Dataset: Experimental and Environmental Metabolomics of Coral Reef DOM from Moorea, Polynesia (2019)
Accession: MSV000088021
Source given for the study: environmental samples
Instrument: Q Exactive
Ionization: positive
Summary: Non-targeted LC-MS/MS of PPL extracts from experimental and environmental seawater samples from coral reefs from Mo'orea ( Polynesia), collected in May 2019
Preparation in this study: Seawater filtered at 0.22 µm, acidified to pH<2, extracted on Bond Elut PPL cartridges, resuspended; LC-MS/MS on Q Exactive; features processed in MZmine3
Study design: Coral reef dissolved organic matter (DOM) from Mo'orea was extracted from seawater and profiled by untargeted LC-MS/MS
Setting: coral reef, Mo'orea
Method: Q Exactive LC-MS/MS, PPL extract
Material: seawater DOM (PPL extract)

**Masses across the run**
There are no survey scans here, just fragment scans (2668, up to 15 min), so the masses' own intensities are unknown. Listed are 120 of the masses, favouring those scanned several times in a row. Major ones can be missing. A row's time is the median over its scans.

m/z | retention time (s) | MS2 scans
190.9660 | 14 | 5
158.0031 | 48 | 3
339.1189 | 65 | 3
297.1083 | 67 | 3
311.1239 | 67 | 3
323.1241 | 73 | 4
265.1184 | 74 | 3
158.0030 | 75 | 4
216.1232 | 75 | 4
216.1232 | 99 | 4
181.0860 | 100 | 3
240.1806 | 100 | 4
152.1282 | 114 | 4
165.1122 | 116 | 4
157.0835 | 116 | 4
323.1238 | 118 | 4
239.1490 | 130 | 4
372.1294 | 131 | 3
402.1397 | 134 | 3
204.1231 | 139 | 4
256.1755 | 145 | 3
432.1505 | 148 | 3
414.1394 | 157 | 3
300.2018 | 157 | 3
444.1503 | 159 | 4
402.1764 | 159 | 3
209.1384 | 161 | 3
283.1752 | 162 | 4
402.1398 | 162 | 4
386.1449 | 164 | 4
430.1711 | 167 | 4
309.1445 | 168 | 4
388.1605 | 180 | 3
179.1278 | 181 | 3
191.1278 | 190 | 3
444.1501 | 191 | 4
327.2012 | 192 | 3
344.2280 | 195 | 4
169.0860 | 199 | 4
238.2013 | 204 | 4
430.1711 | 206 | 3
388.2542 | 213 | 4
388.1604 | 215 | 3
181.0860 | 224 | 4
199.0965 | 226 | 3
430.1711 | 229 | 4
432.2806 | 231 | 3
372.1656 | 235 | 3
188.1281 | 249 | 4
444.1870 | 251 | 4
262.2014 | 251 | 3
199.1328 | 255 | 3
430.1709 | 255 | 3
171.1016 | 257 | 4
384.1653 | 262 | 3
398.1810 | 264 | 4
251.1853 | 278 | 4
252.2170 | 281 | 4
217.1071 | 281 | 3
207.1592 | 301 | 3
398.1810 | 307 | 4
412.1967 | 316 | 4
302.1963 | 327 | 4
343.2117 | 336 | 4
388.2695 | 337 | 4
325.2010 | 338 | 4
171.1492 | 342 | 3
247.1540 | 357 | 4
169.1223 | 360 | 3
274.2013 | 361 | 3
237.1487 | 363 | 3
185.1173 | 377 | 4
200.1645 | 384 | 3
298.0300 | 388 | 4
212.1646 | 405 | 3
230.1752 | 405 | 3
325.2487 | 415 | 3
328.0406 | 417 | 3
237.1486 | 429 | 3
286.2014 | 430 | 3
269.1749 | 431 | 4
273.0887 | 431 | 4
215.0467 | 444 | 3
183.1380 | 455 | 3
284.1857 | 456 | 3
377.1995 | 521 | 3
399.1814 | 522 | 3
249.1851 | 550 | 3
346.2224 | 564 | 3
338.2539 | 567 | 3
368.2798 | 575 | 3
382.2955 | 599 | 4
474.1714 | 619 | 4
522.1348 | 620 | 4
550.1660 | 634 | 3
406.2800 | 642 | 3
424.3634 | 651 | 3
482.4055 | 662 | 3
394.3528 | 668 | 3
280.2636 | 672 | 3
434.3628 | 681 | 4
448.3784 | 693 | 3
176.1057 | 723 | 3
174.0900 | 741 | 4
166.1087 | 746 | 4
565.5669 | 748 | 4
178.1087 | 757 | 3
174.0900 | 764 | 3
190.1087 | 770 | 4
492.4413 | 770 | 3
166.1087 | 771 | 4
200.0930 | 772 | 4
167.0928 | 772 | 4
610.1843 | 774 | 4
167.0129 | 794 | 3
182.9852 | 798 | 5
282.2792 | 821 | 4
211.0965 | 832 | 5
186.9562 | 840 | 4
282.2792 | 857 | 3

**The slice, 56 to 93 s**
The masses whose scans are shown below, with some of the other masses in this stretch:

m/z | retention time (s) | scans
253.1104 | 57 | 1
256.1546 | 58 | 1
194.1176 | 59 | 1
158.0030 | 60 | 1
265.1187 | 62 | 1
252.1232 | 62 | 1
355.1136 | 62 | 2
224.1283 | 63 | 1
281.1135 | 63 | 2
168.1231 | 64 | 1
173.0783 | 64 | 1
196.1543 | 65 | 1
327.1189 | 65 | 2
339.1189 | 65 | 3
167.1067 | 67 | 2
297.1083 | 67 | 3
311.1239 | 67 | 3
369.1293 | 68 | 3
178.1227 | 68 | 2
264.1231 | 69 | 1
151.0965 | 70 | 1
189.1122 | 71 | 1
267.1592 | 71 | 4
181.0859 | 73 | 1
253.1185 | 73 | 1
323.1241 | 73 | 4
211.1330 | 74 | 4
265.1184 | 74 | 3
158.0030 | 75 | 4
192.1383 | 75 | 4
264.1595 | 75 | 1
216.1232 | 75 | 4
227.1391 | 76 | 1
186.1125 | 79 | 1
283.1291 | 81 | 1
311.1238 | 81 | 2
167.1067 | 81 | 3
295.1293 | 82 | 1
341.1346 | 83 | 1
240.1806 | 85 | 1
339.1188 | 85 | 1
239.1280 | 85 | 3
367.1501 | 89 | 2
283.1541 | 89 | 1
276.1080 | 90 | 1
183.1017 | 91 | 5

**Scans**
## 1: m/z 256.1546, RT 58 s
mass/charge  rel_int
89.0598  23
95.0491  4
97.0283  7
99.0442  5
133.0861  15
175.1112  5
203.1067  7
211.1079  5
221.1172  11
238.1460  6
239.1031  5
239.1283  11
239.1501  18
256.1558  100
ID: Ion formula probably C13H22NO4+.
Peak formulas, by exact mass:
256.1558 C13H22NO4+ (precursor)
239.1283 C13H19O4+ loss of NH3
221.1172 C13H17O3+ loss of H2O + NH3
203.1067 C13H15O2+ loss of 2 H2O + NH3
175.1112 C12H15O+
133.0861 C6H13O3+ loss of C7H9NO
99.0442 C5H7O2+ loss of C8H15NO2
97.0283 C5H5O2+ loss of C8H17NO2
95.0491 C6H7O+ loss of C7H15NO3
89.0598 C4H9O2+ loss of C9H13NO2

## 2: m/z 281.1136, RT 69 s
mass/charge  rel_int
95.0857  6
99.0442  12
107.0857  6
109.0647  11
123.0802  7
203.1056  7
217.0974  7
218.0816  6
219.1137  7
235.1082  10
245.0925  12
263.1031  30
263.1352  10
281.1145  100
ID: Composition C13H17N2O5+; not identified further.
Peak formulas, by exact mass:
281.1145 C13H17N2O5+ (precursor)
263.1031 C13H15N2O4+ loss of H2O
245.0925 C13H13N2O3+ loss of 2 H2O
235.1082 C12H15N2O3+ loss of CH2O2
219.1137 C12H15N2O2+ loss of CH2O3
218.0816 C12H12NO3+ loss of CH5NO2
217.0974 C12H13N2O2+ loss of CH2O2 + H2O
123.0802 C8H11O+ loss of C5H6N2O4
109.0647 C7H9O+ loss of C6H8N2O4
107.0857 C8H11+ loss of C5H6N2O5
99.0442 C5H7O2+ loss of C8H10N2O3
95.0857 C7H11+ loss of C6H6N2O5

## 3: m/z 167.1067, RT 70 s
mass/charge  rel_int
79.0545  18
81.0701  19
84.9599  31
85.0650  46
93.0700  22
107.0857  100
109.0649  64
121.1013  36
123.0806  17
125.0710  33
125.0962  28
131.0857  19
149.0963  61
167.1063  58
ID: Composition C10H15O2+; not identified further.
Peak formulas, by exact mass:
167.1063 C10H15O2+ (precursor)
149.0963 C10H13O+ loss of H2O
131.0857 C10H11+ loss of 2 H2O
125.0962 C8H13O+ loss of C2H2O
123.0806 C8H11O+ loss of C2H4O
109.0649 C7H9O+ loss of C3H6O
107.0857 C8H11+ loss of C2H4O2
93.0700 C7H9+ loss of C3H6O2
85.0650 C5H9O+ loss of C5H6O
81.0701 C6H9+ loss of C4H6O2
79.0545 C6H7+ loss of C4H8O2

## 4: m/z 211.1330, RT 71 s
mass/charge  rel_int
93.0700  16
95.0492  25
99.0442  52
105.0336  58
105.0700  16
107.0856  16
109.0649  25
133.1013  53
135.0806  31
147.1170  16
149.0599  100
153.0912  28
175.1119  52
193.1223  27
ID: Composition C12H19O3+; not identified further.
Peak formulas, by exact mass:
193.1223 C12H17O2+ loss of H2O
175.1119 C12H15O+ loss of 2 H2O
153.0912 C9H13O2+ loss of C3H6O
149.0599 C9H9O2+
147.1170 C11H15+ loss of CH2O2 + H2O
135.0806 C9H11O+ loss of C3H8O2
133.1013 C10H13+ loss of C2H6O3
109.0649 C7H9O+ loss of C5H10O2
107.0856 C8H11+ loss of C4H8O3
105.0700 C8H9+ loss of C4H10O3
105.0336 C7H5O+
99.0442 C5H7O2+ loss of C7H12O
95.0492 C6H7O+ loss of C6H12O2
93.0700 C7H9+ loss of C5H10O3

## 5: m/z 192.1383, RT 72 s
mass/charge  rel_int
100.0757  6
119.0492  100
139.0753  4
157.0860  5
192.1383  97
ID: Composition C12H18NO+; not identified further. Class: Benzene and substituted derivatives.
Peak formulas, by exact mass:
192.1383 C12H18NO+ (precursor)
119.0492 C8H7O+ loss of C4H11N
100.0757 C5H10NO+ loss of C7H8

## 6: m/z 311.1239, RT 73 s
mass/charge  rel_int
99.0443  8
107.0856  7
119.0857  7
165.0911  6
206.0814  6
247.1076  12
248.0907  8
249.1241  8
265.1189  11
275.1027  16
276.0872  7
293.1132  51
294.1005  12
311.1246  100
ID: Ion C14H19N2O6+, likely [M+H]+ of C14H18N2O6; structure open.
Peak formulas, by exact mass:
311.1246 C14H19N2O6+ (precursor)
293.1132 C14H17N2O5+ loss of H2O
276.0872 C14H14NO5+ loss of H2O + NH3
275.1027 C14H15N2O4+ loss of 2 H2O
265.1189 C13H17N2O4+ loss of CH2O2
249.1241 C13H17N2O3+ loss of CH2O3
247.1076 C13H15N2O3+ loss of CH2O2 + H2O
206.0814 C11H12NO3+ loss of C3H7NO3
165.0911 C10H13O2+ loss of C4H6N2O4
119.0857 C9H11+ loss of C5H8N2O6
107.0856 C8H11+
99.0443 C5H7O2+
Possible structures for C14H18N2O6 [M+H]+ (probability):
0.15 O=C(O)CCCCN=CC=C1C=C(C(=O)O)NC(C(=O)O)C1
0.85 something else

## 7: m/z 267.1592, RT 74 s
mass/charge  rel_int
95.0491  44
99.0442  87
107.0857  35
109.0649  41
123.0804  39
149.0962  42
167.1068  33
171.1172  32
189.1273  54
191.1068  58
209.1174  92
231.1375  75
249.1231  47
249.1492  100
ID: Composition C15H23O4+; not identified further.
Peak formulas, by exact mass:
249.1492 C15H21O3+ loss of H2O
231.1375 C15H19O2+ loss of 2 H2O
209.1174 C12H17O3+ loss of C3H6O
191.1068 C12H15O2+ loss of C3H8O2
189.1273 C13H17O+ loss of C2H6O3
171.1172 C13H15+
167.1068 C10H15O2+ loss of C5H8O2
149.0962 C10H13O+ loss of C5H10O3
123.0804 C8H11O+ loss of C7H12O3
109.0649 C7H9O+ loss of C8H14O3
107.0857 C8H11+ loss of C7H12O4
99.0442 C5H7O2+ loss of C10H16O2
95.0491 C6H7O+ loss of C9H16O3

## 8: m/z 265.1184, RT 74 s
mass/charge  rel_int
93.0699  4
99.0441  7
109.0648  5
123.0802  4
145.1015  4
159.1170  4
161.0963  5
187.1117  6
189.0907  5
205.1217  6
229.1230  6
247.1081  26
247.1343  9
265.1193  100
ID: Composition C13H17N2O4+; not identified further.
Peak formulas, by exact mass:
265.1193 C13H17N2O4+ (precursor)
247.1081 C13H15N2O3+ loss of H2O
189.0907 C12H13O2+ loss of CH4N2O2
161.0963 C11H13O+ loss of C2H4N2O3
159.1170 C12H15+ loss of CH2N2O4
145.1015 C11H13+ loss of C2H4N2O4
123.0802 C8H11O+ loss of C5H6N2O3
109.0648 C7H9O+ loss of C6H8N2O3
99.0441 C5H7O2+ loss of C8H10N2O2
93.0699 C7H9+ loss of C6H8N2O4

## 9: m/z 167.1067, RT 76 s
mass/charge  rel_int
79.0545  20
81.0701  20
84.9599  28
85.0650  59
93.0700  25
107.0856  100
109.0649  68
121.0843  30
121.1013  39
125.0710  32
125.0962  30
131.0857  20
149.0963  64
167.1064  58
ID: Composition C10H15O2+; not identified further.
Peak formulas, by exact mass:
167.1064 C10H15O2+ (precursor)
149.0963 C10H13O+ loss of H2O
131.0857 C10H11+ loss of 2 H2O
125.0962 C8H13O+ loss of C2H2O
109.0649 C7H9O+ loss of C3H6O
107.0856 C8H11+ loss of C2H4O2
93.0700 C7H9+ loss of C3H6O2
85.0650 C5H9O+ loss of C5H6O
81.0701 C6H9+ loss of C4H6O2
79.0545 C6H7+ loss of C4H8O2

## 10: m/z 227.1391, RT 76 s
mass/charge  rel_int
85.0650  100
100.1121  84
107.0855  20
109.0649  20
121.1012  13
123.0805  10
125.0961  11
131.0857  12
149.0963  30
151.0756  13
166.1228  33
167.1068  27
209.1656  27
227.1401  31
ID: Ion C11H19N2O3+, likely [M+H]+ of C11H18N2O3; structure open.
Peak formulas, by exact mass:
227.1401 C11H19N2O3+ (precursor)
167.1068 C10H15O2+ loss of CH4N2O
166.1228 C10H16NO+ loss of CH3NO2
151.0756 C9H11O2+ loss of C2H8N2O
149.0963 C10H13O+ loss of CH6N2O2
131.0857 C10H11+
125.0961 C8H13O+ loss of C3H6N2O2
123.0805 C8H11O+ loss of C3H8N2O2
109.0649 C7H9O+ loss of C4H10N2O2
107.0855 C8H11+ loss of C3H8N2O3
100.1121 C6H14N+ loss of C5H5NO3
85.0650 C5H9O+ loss of C6H10N2O2

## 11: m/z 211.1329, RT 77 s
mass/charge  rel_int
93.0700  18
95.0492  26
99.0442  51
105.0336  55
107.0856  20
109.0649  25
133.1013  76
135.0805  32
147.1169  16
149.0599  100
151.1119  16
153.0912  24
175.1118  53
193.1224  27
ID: Composition C12H19O3+; not identified further.
Peak formulas, by exact mass:
193.1224 C12H17O2+ loss of H2O
175.1118 C12H15O+ loss of 2 H2O
153.0912 C9H13O2+ loss of C3H6O
151.1119 C10H15O+ loss of C2H4O2
149.0599 C9H9O2+
147.1169 C11H15+ loss of CH2O2 + H2O
135.0805 C9H11O+ loss of C3H8O2
133.1013 C10H13+ loss of C2H6O3
109.0649 C7H9O+ loss of C5H10O2
107.0856 C8H11+ loss of C4H8O3
105.0336 C7H5O+
99.0442 C5H7O2+ loss of C7H12O
95.0492 C6H7O+ loss of C6H12O2
93.0700 C7H9+ loss of C5H10O3

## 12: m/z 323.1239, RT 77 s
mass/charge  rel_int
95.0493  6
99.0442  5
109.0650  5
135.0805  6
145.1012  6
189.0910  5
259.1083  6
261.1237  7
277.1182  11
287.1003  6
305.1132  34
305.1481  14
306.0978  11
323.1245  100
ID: Composition C15H19N2O6+; not identified further.
Peak formulas, by exact mass:
323.1245 C15H19N2O6+ (precursor)
306.0978 C15H16NO6+ loss of NH3
305.1132 C15H17N2O5+ loss of H2O
277.1182 C14H17N2O4+ loss of CH2O2
261.1237 C14H17N2O3+ loss of CH2O3
259.1083 C14H15N2O3+ loss of CH2O2 + H2O
189.0910 C12H13O2+ loss of C3H6N2O4
145.1012 C11H13+ loss of C4H6N2O6
135.0805 C9H11O+ loss of C6H8N2O5
109.0650 C7H9O+
99.0442 C5H7O2+
95.0493 C6H7O+

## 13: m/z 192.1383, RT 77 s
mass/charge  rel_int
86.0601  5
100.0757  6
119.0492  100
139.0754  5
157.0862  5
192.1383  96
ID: Composition C12H18NO+; not identified further.
Peak formulas, by exact mass:
192.1383 C12H18NO+ (precursor)
119.0492 C8H7O+ loss of C4H11N
100.0757 C5H10NO+ loss of C7H8
86.0601 C4H8NO+ loss of C8H10

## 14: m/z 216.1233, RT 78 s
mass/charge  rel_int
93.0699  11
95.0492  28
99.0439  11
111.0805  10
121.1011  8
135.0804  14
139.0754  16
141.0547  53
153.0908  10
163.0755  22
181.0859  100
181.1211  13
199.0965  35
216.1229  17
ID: Ion C10H18NO4+, likely [M+NH4]+ of C10H14O4; structure open.
Peak formulas, by exact mass:
216.1229 C10H18NO4+ (precursor)
199.0965 C10H15O4+ loss of NH3
181.0859 C10H13O3+ loss of H2O + NH3
163.0755 C10H11O2+ loss of 2 H2O + NH3
153.0908 C9H13O2+ loss of CH5NO2
141.0547 C7H9O3+ loss of C3H9NO
139.0754 C8H11O2+ loss of C2H7NO2
135.0804 C9H11O+
111.0805 C7H11O+ loss of C3H7NO3
99.0439 C5H7O2+ loss of C5H11NO2
95.0492 C6H7O+ loss of C4H11NO3
93.0699 C7H9+ loss of C3H9NO4

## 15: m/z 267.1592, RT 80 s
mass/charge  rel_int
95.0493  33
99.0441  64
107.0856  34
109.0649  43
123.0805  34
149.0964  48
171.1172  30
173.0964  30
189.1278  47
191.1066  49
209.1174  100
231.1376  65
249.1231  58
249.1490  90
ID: Composition C15H23O4+; not identified further.
Peak formulas, by exact mass:
249.1490 C15H21O3+ loss of H2O
231.1376 C15H19O2+ loss of 2 H2O
209.1174 C12H17O3+ loss of C3H6O
191.1066 C12H15O2+ loss of C3H8O2
189.1278 C13H17O+ loss of C2H6O3
173.0964 C12H13O+
171.1172 C13H15+
149.0964 C10H13O+ loss of C5H10O3
123.0805 C8H11O+ loss of C7H12O3
109.0649 C7H9O+ loss of C8H14O3
107.0856 C8H11+ loss of C7H12O4
99.0441 C5H7O2+ loss of C10H16O2
95.0493 C6H7O+ loss of C9H16O3

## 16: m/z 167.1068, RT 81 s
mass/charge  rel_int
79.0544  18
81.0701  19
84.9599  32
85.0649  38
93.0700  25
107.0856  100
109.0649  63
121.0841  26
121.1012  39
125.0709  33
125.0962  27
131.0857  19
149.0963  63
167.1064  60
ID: Composition C10H15O2+; not identified further.
Peak formulas, by exact mass:
167.1064 C10H15O2+ (precursor)
149.0963 C10H13O+ loss of H2O
131.0857 C10H11+ loss of 2 H2O
125.0962 C8H13O+ loss of C2H2O
109.0649 C7H9O+ loss of C3H6O
107.0856 C8H11+ loss of C2H4O2
93.0700 C7H9+ loss of C3H6O2
85.0649 C5H9O+ loss of C5H6O
81.0701 C6H9+ loss of C4H6O2
79.0544 C6H7+ loss of C4H8O2

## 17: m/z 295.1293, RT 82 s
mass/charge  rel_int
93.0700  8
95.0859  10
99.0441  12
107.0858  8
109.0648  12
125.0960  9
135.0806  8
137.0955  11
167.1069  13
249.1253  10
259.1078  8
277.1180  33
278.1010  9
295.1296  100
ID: Composition C14H19N2O5+; not identified further.
Peak formulas, by exact mass:
295.1296 C14H19N2O5+ (precursor)
277.1180 C14H17N2O4+ loss of H2O
259.1078 C14H15N2O3+ loss of 2 H2O
167.1069 C10H15O2+ loss of C4H4N2O3
137.0955 C9H13O+ loss of C5H6N2O4
135.0806 C9H11O+ loss of C5H8N2O4
125.0960 C8H13O+ loss of C6H6N2O4
109.0648 C7H9O+ loss of C7H10N2O4
107.0858 C8H11+ loss of C6H8N2O5
99.0441 C5H7O2+ loss of C9H12N2O3
95.0859 C7H11+
93.0700 C7H9+

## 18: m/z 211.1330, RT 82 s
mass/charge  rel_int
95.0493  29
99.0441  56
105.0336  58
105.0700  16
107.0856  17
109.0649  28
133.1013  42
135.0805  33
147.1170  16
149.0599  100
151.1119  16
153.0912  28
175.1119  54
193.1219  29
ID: Composition C12H19O3+; not identified further.
Peak formulas, by exact mass:
193.1219 C12H17O2+ loss of H2O
175.1119 C12H15O+ loss of 2 H2O
153.0912 C9H13O2+ loss of C3H6O
151.1119 C10H15O+ loss of C2H4O2
149.0599 C9H9O2+
147.1170 C11H15+ loss of CH2O2 + H2O
135.0805 C9H11O+ loss of C3H8O2
133.1013 C10H13+ loss of C2H6O3
109.0649 C7H9O+ loss of C5H10O2
107.0856 C8H11+ loss of C4H8O3
105.0700 C8H9+ loss of C4H10O3
105.0336 C7H5O+
99.0441 C5H7O2+ loss of C7H12O
95.0493 C6H7O+ loss of C6H12O2

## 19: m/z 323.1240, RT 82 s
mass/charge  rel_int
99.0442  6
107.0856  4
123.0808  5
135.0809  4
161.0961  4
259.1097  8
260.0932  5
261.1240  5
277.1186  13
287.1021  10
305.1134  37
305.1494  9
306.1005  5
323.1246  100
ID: Ion formula probably C15H19N2O6+.
Peak formulas, by exact mass:
323.1246 C15H19N2O6+ (precursor)
305.1134 C15H17N2O5+ loss of H2O
287.1021 C15H15N2O4+ loss of 2 H2O
277.1186 C14H17N2O4+ loss of CH2O2
261.1240 C14H17N2O3+ loss of CH2O3
161.0961 C11H13O+ loss of C4H6N2O5
135.0809 C9H11O+ loss of C6H8N2O5
123.0808 C8H11O+
107.0856 C8H11+
99.0442 C5H7O2+

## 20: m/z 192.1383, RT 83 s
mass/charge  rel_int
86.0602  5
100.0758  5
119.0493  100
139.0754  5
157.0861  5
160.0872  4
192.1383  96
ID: Composition C12H18NO+; not identified further.
Peak formulas, by exact mass:
192.1383 C12H18NO+ (precursor)
119.0493 C8H7O+ loss of C4H11N
100.0758 C5H10NO+ loss of C7H8
86.0602 C4H8NO+ loss of C8H10

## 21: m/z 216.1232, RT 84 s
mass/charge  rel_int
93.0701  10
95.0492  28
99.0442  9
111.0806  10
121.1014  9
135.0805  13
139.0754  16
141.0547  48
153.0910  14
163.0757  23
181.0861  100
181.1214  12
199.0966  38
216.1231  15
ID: Ion C10H18NO4+, likely [M+NH4]+ of C10H14O4; structure open.
Peak formulas, by exact mass:
216.1231 C10H18NO4+ (precursor)
199.0966 C10H15O4+ loss of NH3
181.0861 C10H13O3+ loss of H2O + NH3
163.0757 C10H11O2+ loss of 2 H2O + NH3
153.0910 C9H13O2+ loss of CH5NO2
141.0547 C7H9O3+ loss of C3H9NO
139.0754 C8H11O2+ loss of C2H7NO2
135.0805 C9H11O+
111.0806 C7H11O+ loss of C3H7NO3
99.0442 C5H7O2+ loss of C5H11NO2
95.0492 C6H7O+ loss of C4H11NO3
93.0701 C7H9+ loss of C3H9NO4

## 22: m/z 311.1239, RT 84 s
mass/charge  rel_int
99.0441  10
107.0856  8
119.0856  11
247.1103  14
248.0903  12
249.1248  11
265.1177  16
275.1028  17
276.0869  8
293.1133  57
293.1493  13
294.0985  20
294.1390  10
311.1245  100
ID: Composition C14H19N2O6+; not identified further.
Peak formulas, by exact mass:
311.1245 C14H19N2O6+ (precursor)
293.1133 C14H17N2O5+ loss of H2O
276.0869 C14H14NO5+ loss of H2O + NH3
275.1028 C14H15N2O4+ loss of 2 H2O
265.1177 C13H17N2O4+ loss of CH2O2
119.0856 C9H11+ loss of C5H8N2O6
107.0856 C8H11+
99.0441 C5H7O2+

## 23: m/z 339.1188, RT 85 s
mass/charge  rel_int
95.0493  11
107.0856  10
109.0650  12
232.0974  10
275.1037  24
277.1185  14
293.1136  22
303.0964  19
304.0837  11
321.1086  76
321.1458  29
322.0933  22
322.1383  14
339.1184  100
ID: Composition C15H19N2O7+; not identified further.
Peak formulas, by exact mass:
339.1184 C15H19N2O7+ (precursor)
322.0933 C15H16NO7+ loss of NH3
321.1086 C15H17N2O6+ loss of H2O
293.1136 C14H17N2O5+ loss of CH2O2
277.1185 C14H17N2O4+ loss of CH2O3
275.1037 C14H15N2O4+ loss of CH2O2 + H2O
232.0974 C13H14NO3+ loss of C2H5NO4
109.0650 C7H9O+
107.0856 C8H11+
95.0493 C6H7O+

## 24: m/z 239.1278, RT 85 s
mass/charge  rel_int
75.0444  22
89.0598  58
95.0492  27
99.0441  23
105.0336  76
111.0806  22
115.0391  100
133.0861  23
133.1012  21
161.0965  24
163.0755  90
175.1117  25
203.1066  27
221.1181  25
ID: Ion C13H19O4+, likely [M+H]+ of C13H18O4; structure open.
Peak formulas, by exact mass:
221.1181 C13H17O3+ loss of H2O
203.1066 C13H15O2+ loss of 2 H2O
175.1117 C12H15O+ loss of CH2O2 + H2O
163.0755 C10H11O2+ loss of C3H8O2
161.0965 C11H13O+ loss of C2H6O3
133.1012 C10H13+ loss of C3H6O4
133.0861 C6H13O3+ loss of C7H6O
115.0391 C5H7O3+ loss of C8H12O
111.0806 C7H11O+ loss of C6H8O3
105.0336 C7H5O+ loss of C6H14O3
99.0441 C5H7O2+ loss of C8H12O2
95.0492 C6H7O+ loss of C7H12O3
89.0598 C4H9O2+ loss of C9H10O2
75.0444 C3H7O2+ loss of C10H12O2

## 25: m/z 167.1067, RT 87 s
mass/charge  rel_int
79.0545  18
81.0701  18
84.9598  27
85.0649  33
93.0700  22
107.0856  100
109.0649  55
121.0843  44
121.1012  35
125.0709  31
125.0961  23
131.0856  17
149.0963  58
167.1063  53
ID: Composition C10H15O2+; not identified further.
Peak formulas, by exact mass:
167.1063 C10H15O2+ (precursor)
149.0963 C10H13O+ loss of H2O
131.0856 C10H11+ loss of 2 H2O
125.0961 C8H13O+ loss of C2H2O
109.0649 C7H9O+ loss of C3H6O
107.0856 C8H11+ loss of C2H4O2
93.0700 C7H9+ loss of C3H6O2
85.0649 C5H9O+ loss of C5H6O
81.0701 C6H9+ loss of C4H6O2
79.0545 C6H7+ loss of C4H8O2

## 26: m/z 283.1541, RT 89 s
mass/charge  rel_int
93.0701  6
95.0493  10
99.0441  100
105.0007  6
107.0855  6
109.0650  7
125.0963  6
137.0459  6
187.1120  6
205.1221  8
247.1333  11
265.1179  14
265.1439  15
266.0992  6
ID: Ion C15H23O5+, likely [M+H]+ of C15H22O5; structure open.
Peak formulas, by exact mass:
265.1439 C15H21O4+ loss of H2O
247.1333 C15H19O3+ loss of 2 H2O
205.1221 C13H17O2+ loss of C2H6O3
187.1120 C13H15O+
125.0963 C8H13O+ loss of C7H10O4
109.0650 C7H9O+ loss of C8H14O4
107.0855 C8H11+ loss of C7H12O5
99.0441 C5H7O2+ loss of C10H16O3
95.0493 C6H7O+ loss of C9H16O4
93.0701 C7H9+ loss of C8H14O5
Possible structures for C15H22O5 [M+H]+ (probability):
0.13 artemisinin, CC1CCC2C(C)C(=O)OC3OC4(C)CCC1C32OO4
0.07 CC1COC2OC3(C)CCC4C(C)C(=O)CC1C24OO3
0.05 CCC1C(=O)OC2OC3(C)CCC4CCCC1C42OO3
0.04 CC1CCC2CC(=O)OC3(C)OC4(C)CCC1C23OO4
0.04 CC12CC3OC4CCC(=O)OC4CC3OC1CCCO2
0.67 something else

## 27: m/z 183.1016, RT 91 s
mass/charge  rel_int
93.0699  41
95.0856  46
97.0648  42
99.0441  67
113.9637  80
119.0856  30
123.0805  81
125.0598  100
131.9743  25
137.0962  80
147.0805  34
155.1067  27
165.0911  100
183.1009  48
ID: Composition C10H15O3+; not identified further.
Peak formulas, by exact mass:
183.1009 C10H15O3+ (precursor)
165.0911 C10H13O2+ loss of H2O
155.1067 C9H15O2+ loss of CO
147.0805 C10H11O+ loss of 2 H2O
137.0962 C9H13O+ loss of CH2O2
125.0598 C7H9O2+ loss of C3H6O
123.0805 C8H11O+ loss of C2H4O2
119.0856 C9H11+ loss of CH2O2 + H2O
99.0441 C5H7O2+ loss of C5H8O
97.0648 C6H9O+ loss of C4H6O2
95.0856 C7H11+ loss of C3H4O3
93.0699 C7H9+ loss of C3H6O3

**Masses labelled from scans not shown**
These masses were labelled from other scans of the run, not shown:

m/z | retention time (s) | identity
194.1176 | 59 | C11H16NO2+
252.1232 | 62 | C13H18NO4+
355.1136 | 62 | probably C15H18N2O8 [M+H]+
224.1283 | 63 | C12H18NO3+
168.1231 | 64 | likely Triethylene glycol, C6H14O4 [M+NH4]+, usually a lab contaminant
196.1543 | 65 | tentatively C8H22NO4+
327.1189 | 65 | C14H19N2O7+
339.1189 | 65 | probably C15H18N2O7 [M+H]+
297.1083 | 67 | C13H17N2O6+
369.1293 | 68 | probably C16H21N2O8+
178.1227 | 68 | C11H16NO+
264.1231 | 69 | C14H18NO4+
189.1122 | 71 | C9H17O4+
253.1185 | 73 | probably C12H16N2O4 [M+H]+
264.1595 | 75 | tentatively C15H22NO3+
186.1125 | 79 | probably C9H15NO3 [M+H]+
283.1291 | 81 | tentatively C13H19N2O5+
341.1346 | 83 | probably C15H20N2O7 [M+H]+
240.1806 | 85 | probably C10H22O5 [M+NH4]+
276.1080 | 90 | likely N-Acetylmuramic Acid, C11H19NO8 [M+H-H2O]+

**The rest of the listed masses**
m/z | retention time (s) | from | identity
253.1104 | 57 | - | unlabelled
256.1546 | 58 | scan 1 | tentatively C13H22NO4+
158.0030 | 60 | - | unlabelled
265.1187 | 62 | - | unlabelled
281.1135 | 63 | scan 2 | C13H17N2O5+
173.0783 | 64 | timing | probably [M+Na]+ of the molecule that gives 168.1231 (likely Triethylene glycol), usually a lab contaminant
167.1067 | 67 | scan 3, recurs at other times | C10H15O2+ (perhaps background, or a peak's tail)
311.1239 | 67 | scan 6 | probably C14H18N2O6 [M+H]+
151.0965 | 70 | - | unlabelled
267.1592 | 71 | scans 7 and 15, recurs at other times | C15H23O4+ (perhaps background, or a peak's tail)
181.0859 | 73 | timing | probably [M+H-H2O]+ of the molecule that gives 216.1232 (C10H14O4)
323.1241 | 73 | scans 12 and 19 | C15H19N2O6+
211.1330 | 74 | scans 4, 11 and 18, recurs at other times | C12H19O3+ (perhaps background, or a peak's tail)
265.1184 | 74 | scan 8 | C13H17N2O4+
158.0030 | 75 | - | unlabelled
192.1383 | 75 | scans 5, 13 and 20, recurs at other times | C12H18NO+ (perhaps background, or a peak's tail)
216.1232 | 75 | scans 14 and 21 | probably C10H14O4 [M+NH4]+
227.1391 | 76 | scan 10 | probably C11H18N2O3 [M+H]+
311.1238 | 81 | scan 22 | C14H19N2O6+
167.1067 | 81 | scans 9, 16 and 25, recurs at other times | C10H15O2+ (perhaps background, or a peak's tail)
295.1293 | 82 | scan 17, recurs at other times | C14H19N2O5+ (perhaps background, or a peak's tail)
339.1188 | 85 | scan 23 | C15H19N2O7+
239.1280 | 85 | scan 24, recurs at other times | probably C13H18O4 [M+H]+ (perhaps background, or a peak's tail)
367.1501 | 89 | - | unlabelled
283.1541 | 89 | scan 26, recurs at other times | probably C15H22O5 [M+H]+ (perhaps background, or a peak's tail)
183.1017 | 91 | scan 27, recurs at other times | C10H15O3+ (perhaps background, or a peak's tail)

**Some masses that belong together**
- At 64 s, 2 masses probably come from one molecule, likely Triethylene glycol (C6H14O4), usually a lab contaminant: 168.1231 [M+NH4]+ and 173.0783 [M+Na]+.
- At 75 s, 2 masses probably come from one molecule, C10H14O4: 216.1232 [M+NH4]+ and 181.0859 [M+H-H2O]+.